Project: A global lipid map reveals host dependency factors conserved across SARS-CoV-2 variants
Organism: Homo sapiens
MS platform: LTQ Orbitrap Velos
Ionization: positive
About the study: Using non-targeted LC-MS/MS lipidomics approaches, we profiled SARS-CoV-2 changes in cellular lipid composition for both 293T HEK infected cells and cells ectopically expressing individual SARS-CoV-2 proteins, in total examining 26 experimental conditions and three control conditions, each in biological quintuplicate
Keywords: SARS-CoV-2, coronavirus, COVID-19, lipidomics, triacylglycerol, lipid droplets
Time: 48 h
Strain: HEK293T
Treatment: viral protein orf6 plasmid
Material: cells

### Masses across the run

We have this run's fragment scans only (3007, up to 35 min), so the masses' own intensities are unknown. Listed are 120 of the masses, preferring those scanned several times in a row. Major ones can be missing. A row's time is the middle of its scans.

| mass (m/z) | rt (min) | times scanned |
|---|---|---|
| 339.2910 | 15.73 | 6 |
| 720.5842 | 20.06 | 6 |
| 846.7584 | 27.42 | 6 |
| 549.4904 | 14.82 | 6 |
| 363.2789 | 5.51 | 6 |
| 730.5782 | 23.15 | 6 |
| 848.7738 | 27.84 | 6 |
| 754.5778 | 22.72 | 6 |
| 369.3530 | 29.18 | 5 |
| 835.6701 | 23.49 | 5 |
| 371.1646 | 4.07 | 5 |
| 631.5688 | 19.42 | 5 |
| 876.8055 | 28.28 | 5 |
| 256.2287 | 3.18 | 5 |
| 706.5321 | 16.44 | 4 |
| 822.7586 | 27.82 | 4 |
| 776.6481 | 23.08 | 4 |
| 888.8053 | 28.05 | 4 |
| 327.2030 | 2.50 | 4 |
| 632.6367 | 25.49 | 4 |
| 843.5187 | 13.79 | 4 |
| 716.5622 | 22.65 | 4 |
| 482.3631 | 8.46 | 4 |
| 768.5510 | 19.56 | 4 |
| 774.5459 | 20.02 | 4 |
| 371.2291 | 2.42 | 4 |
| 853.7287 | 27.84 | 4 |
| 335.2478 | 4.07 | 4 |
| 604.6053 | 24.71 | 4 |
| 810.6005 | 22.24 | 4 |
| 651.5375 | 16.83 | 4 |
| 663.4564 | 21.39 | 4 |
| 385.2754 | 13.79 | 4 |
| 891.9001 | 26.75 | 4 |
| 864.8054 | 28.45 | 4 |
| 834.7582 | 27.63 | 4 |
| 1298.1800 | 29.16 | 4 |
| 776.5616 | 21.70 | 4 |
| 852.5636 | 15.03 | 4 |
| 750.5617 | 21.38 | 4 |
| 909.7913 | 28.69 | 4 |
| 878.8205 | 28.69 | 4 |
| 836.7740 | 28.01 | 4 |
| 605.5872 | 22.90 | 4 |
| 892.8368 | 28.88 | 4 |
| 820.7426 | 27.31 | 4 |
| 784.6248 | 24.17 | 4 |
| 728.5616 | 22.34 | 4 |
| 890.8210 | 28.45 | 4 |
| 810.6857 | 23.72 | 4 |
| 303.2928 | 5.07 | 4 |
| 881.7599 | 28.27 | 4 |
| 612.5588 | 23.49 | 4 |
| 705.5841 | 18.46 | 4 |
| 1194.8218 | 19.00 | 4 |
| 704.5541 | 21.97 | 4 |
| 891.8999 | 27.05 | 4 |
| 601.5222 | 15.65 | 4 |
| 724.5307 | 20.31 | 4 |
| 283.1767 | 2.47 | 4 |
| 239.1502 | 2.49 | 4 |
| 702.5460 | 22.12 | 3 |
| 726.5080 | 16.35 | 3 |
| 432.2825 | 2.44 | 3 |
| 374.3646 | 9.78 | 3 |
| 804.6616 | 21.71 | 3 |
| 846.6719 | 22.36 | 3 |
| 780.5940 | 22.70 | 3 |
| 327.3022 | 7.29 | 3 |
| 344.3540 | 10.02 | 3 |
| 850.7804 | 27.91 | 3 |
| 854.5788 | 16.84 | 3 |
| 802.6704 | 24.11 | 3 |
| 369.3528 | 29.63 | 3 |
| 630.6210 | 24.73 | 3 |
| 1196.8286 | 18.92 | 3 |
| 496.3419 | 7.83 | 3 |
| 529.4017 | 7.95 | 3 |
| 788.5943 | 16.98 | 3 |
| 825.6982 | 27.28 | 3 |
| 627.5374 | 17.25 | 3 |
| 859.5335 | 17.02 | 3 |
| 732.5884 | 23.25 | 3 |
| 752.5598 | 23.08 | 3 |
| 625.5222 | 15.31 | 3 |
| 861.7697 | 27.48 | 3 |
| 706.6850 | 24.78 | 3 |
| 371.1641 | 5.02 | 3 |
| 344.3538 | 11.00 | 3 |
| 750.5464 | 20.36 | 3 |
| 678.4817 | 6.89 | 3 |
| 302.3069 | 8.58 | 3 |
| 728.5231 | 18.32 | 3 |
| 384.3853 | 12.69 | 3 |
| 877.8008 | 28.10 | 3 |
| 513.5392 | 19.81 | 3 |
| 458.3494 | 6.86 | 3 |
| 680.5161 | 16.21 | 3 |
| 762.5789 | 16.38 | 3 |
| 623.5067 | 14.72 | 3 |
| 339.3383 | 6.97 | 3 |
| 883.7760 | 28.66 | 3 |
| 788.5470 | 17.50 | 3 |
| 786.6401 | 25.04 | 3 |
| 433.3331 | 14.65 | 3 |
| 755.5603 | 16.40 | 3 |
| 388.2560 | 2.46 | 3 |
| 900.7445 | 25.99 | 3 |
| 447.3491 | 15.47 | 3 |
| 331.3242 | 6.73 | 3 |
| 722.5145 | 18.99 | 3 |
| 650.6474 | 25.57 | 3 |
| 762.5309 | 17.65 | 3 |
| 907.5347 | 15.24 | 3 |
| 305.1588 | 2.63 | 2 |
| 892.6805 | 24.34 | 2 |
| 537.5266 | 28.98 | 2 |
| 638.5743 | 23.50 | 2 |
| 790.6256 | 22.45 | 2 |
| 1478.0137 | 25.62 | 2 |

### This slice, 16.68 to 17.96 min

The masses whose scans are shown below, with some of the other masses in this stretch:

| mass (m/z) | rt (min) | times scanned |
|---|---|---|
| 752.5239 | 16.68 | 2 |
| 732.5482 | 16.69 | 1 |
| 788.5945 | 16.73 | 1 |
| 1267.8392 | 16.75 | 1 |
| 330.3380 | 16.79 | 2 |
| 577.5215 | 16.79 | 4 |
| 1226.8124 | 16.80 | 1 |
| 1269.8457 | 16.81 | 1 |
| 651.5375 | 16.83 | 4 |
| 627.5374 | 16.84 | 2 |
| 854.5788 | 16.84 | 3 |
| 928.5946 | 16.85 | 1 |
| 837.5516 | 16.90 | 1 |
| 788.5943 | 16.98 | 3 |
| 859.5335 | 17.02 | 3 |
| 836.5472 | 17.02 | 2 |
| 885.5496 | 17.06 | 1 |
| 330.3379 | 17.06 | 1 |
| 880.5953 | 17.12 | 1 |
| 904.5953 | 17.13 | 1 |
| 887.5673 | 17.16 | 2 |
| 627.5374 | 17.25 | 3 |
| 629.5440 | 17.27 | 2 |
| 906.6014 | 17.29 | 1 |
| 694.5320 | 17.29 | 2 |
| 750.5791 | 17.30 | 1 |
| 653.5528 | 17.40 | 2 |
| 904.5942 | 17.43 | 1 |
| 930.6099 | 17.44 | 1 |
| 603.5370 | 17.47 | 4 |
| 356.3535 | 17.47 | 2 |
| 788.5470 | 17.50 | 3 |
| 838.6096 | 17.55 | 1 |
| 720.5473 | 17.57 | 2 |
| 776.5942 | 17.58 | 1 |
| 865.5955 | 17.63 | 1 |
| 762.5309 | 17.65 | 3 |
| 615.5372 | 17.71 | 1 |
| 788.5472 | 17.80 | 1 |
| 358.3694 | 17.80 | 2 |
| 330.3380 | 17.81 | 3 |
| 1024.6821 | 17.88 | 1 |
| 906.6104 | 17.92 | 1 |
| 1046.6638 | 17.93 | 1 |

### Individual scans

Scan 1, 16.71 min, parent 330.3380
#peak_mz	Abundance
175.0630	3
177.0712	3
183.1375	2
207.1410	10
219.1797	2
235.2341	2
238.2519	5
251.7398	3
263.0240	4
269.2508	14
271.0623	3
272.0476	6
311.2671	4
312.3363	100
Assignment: Tentative composition C20H44NO2+. Much of the strong signal is not assigned to this ion.

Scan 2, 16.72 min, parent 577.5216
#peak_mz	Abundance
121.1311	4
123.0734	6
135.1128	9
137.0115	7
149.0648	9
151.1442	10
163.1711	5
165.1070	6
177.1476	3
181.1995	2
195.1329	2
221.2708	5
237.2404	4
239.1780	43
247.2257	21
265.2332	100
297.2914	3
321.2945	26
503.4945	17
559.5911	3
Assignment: Tentative composition C37H69O4+. Much of the strong signal is not assigned to this ion.

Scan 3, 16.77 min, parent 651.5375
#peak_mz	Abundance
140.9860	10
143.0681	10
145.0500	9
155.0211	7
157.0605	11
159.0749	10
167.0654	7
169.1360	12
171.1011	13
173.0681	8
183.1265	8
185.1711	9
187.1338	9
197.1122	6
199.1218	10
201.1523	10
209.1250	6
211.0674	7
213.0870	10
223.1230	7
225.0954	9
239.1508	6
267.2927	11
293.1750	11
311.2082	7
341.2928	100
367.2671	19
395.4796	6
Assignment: Tentative composition C43H71O4+. A better scan would help confirm this. Much of the strong signal is not assigned to this ion.

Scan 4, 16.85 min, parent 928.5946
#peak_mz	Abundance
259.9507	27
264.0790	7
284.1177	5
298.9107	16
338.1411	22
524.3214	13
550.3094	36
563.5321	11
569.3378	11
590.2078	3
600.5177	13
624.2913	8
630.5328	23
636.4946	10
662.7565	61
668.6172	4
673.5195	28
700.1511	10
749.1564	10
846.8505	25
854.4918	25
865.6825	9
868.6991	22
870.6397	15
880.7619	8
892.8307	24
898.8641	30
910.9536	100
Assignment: Tentative composition C49H87NO13P+.

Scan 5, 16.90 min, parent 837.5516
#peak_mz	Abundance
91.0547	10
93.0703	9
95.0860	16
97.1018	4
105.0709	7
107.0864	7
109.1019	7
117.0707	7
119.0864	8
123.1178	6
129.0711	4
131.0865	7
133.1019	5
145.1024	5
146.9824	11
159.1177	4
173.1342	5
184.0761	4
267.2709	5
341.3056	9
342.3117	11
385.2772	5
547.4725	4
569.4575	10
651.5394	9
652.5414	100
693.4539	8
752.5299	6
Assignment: The ion is C46H79NO10P+. The selected precursor is its M+1 isotope peak.

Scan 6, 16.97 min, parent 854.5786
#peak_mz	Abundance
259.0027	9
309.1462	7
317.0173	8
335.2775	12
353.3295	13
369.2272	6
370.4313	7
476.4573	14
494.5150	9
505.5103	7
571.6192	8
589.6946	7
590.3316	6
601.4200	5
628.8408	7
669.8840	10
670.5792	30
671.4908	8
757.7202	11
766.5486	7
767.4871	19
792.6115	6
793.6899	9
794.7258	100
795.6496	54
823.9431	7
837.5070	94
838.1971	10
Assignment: Tentative composition C43H85NO13P+. A better scan would help confirm this. Much of the strong signal is not assigned to this ion.

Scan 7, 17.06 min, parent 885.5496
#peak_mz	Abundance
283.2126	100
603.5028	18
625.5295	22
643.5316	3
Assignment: Tentative composition C45H83NaO13P+. A better scan would help confirm this. Much of the strong signal is not assigned to this ion.

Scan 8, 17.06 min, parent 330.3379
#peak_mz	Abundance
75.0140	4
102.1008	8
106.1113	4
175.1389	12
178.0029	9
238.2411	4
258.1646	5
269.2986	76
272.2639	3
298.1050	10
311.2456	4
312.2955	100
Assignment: Tentative composition C20H44NO2+. Much of the strong signal is not assigned to this ion.

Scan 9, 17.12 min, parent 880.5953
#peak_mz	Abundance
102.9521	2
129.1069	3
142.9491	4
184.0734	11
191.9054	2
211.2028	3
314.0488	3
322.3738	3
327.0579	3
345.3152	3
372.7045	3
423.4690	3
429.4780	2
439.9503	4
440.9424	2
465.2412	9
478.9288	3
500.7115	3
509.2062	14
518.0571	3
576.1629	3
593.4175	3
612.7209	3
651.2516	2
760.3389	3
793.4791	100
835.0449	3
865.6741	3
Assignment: Tentative composition C45H87NO13P+. A better scan would help confirm this.

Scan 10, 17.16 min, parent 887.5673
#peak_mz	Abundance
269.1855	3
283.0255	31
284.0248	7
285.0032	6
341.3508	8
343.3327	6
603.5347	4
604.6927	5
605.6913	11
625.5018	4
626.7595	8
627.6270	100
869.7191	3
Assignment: Tentative composition C47H84O13P+. A better scan would help confirm this. Much of the strong signal is not assigned to this ion.

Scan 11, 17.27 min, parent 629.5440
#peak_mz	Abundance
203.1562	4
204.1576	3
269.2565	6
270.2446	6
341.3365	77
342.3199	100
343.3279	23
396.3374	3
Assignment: Tentative composition C41H71O4+. The selected precursor is its M+2 isotope peak.

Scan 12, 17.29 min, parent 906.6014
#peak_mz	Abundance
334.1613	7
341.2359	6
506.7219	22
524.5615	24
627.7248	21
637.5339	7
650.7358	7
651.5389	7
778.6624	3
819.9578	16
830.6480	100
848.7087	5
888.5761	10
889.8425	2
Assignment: Tentative composition C47H87NO13P+. The selected precursor is its M+2 isotope peak.

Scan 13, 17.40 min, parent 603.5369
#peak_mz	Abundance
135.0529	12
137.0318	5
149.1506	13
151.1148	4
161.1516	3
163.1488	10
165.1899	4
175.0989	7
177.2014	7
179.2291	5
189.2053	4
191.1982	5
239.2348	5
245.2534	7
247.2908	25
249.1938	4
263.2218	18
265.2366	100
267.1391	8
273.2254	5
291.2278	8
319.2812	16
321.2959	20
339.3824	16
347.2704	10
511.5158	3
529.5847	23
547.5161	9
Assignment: Tentative composition C39H71O4+. A better scan would help confirm this. Much of the strong signal is not assigned to this ion.

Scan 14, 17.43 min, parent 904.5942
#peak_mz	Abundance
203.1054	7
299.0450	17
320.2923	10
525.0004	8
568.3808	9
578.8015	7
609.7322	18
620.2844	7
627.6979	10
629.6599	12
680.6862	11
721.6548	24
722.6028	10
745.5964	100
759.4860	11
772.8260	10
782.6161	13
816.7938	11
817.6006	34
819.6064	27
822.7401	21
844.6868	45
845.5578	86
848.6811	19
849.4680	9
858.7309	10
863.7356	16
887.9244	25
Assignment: Tentative composition C47H87NO13P+.

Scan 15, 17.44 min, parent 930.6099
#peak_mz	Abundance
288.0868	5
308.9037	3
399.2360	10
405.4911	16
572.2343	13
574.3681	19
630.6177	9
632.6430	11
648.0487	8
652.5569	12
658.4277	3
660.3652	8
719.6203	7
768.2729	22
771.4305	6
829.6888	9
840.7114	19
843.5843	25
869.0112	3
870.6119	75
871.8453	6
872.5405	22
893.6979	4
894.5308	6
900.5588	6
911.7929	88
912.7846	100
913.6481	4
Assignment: Tentative composition C49H89NO13P+.

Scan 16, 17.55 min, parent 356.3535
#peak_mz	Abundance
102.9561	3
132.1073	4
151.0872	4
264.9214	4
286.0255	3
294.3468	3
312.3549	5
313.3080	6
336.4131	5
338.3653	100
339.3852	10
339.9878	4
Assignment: Tentative composition C22H46NO2+. A better scan would help confirm this. Much of the strong signal is not assigned to this ion.

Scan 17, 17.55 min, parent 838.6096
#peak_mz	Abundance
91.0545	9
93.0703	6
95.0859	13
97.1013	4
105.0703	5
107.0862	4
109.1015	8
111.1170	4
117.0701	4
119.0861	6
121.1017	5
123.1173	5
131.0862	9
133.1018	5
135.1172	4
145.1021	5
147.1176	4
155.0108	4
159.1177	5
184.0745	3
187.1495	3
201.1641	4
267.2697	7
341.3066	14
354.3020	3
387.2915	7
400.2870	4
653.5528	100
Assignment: Low-mass fragments fit 145.1021 C11H13+, 131.0862 C10H11+, 123.1173 C9H15+, 119.0861 C9H11+, 109.1015 C8H13+, 95.0859 C7H11+, 93.0703 C7H9+, 91.0545 C7H7+.

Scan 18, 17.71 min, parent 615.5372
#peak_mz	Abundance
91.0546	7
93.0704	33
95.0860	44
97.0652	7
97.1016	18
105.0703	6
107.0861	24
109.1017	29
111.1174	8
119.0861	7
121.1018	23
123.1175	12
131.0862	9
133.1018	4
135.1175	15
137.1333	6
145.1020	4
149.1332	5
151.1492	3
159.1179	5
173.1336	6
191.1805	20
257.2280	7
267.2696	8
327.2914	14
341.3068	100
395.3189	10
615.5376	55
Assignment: Tentative composition C40H71O4+. Likely class: Glycerolipids.
Peak assignments: 615.5376 = C40H71O4+ precursor; 341.3068 = C21H41O3+; 327.2914 = C20H39O3+; 267.2696 = C18H35O+; 257.2280 = C19H29+; 191.1805 = C14H23+; 173.1336 = C13H17+; 159.1179 = C12H15+; 149.1332 = C11H17+; 145.1020 = C11H13+; 137.1333 = C10H17+; 135.1175 = C10H15+; 131.0862 = C10H11+; 123.1175 = C9H15+; 121.1018 = C9H13+; 119.0861 = C9H11+; 111.1174 = C8H15+; 109.1017 = C8H13+; 107.0861 = C8H11+; 105.0703 = C8H9+; 97.1016 = C7H13+; 97.0652 = C6H9O+; 95.0860 = C7H11+; 93.0704 = C7H9+; 91.0546 = C7H7+

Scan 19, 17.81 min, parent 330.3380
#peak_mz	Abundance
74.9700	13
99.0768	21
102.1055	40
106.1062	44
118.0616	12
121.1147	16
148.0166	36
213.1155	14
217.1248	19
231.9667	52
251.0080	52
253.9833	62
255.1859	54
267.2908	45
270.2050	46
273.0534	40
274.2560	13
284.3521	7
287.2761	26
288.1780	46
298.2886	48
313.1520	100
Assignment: Tentative composition C20H44NO2+. Much of the strong signal is not assigned to this ion.

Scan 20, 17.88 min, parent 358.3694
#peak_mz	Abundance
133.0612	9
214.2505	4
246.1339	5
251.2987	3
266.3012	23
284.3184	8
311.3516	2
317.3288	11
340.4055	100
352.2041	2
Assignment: Tentative composition C22H48NO2+.

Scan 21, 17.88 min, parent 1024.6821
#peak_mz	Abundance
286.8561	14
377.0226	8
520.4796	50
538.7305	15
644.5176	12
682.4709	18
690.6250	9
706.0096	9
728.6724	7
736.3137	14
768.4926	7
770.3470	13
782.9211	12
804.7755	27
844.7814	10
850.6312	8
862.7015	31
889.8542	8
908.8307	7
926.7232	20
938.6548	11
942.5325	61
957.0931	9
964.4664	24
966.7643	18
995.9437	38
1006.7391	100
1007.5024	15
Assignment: Tentative composition C52H98NO18+. A better scan would help confirm this. Much of the strong signal is not assigned to this ion.

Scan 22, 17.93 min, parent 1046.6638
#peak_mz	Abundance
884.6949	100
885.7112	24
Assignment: Tentative composition C52H97NNaO18+. Another ion of the same compound would help confirm this.

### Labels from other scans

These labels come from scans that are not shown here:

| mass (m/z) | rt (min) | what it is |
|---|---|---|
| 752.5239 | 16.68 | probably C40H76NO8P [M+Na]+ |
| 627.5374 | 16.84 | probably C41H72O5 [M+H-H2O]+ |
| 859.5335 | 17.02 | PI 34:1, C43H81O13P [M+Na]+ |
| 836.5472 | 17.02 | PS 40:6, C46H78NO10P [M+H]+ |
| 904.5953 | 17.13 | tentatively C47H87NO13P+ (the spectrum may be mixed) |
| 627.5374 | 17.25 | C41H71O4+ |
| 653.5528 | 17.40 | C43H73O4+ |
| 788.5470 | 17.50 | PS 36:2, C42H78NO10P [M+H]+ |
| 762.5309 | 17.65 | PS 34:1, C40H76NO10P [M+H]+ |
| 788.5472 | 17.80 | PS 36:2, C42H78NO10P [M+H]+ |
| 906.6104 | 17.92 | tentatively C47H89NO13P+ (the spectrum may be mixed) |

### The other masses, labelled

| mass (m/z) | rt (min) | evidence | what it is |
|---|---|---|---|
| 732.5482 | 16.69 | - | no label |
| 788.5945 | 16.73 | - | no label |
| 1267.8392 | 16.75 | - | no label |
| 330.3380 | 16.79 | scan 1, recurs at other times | tentatively C20H44NO2+ (the spectrum may be mixed) (perhaps background, or a peak's tail) |
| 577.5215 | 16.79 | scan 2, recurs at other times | tentatively C37H69O4+ (the spectrum may be mixed) (perhaps background, or a peak's tail) |
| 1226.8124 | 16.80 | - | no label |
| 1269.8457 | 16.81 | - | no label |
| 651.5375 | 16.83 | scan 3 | tentatively C43H71O4+ (the spectrum may be mixed) |
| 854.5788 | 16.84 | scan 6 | tentatively C43H85NO13P+ (the spectrum may be mixed) |
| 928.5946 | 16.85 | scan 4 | tentatively C49H87NO13P+ |
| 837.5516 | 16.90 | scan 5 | perhaps an isotope peak of C46H79NO10P+ |
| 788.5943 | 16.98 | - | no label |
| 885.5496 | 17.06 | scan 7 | tentatively C45H83NaO13P+ (the spectrum may be mixed) |
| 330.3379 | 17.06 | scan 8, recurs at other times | tentatively C20H44NO2+ (the spectrum may be mixed) (perhaps background, or a peak's tail) |
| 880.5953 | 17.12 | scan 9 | tentatively C45H87NO13P+ |
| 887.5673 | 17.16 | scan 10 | tentatively C47H84O13P+ (the spectrum may be mixed) |
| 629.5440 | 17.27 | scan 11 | perhaps an isotope peak of C41H71O4+ |
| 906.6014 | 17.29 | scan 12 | perhaps an isotope peak of C47H87NO13P+ |
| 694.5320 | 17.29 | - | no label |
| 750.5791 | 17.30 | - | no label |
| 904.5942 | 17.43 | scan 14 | tentatively C47H87NO13P+ |
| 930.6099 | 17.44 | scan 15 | tentatively C49H89NO13P+ |
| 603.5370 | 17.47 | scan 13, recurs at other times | tentatively C39H71O4+ (the spectrum may be mixed) (perhaps background, or a peak's tail) |
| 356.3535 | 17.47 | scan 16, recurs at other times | tentatively C22H46NO2+ (the spectrum may be mixed) (perhaps background, or a peak's tail) |
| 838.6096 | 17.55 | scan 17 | no label |
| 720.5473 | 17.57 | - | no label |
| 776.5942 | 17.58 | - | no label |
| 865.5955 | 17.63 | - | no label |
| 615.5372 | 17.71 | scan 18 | tentatively C40H71O4+ |
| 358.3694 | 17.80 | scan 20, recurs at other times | tentatively C22H48NO2+ (perhaps background, or a peak's tail) |
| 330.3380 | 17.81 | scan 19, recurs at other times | tentatively C20H44NO2+ (the spectrum may be mixed) (perhaps background, or a peak's tail) |
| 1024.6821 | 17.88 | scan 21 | tentatively C52H98NO18+ (the spectrum may be mixed) |
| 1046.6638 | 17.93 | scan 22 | tentatively C52H97NNaO18+ |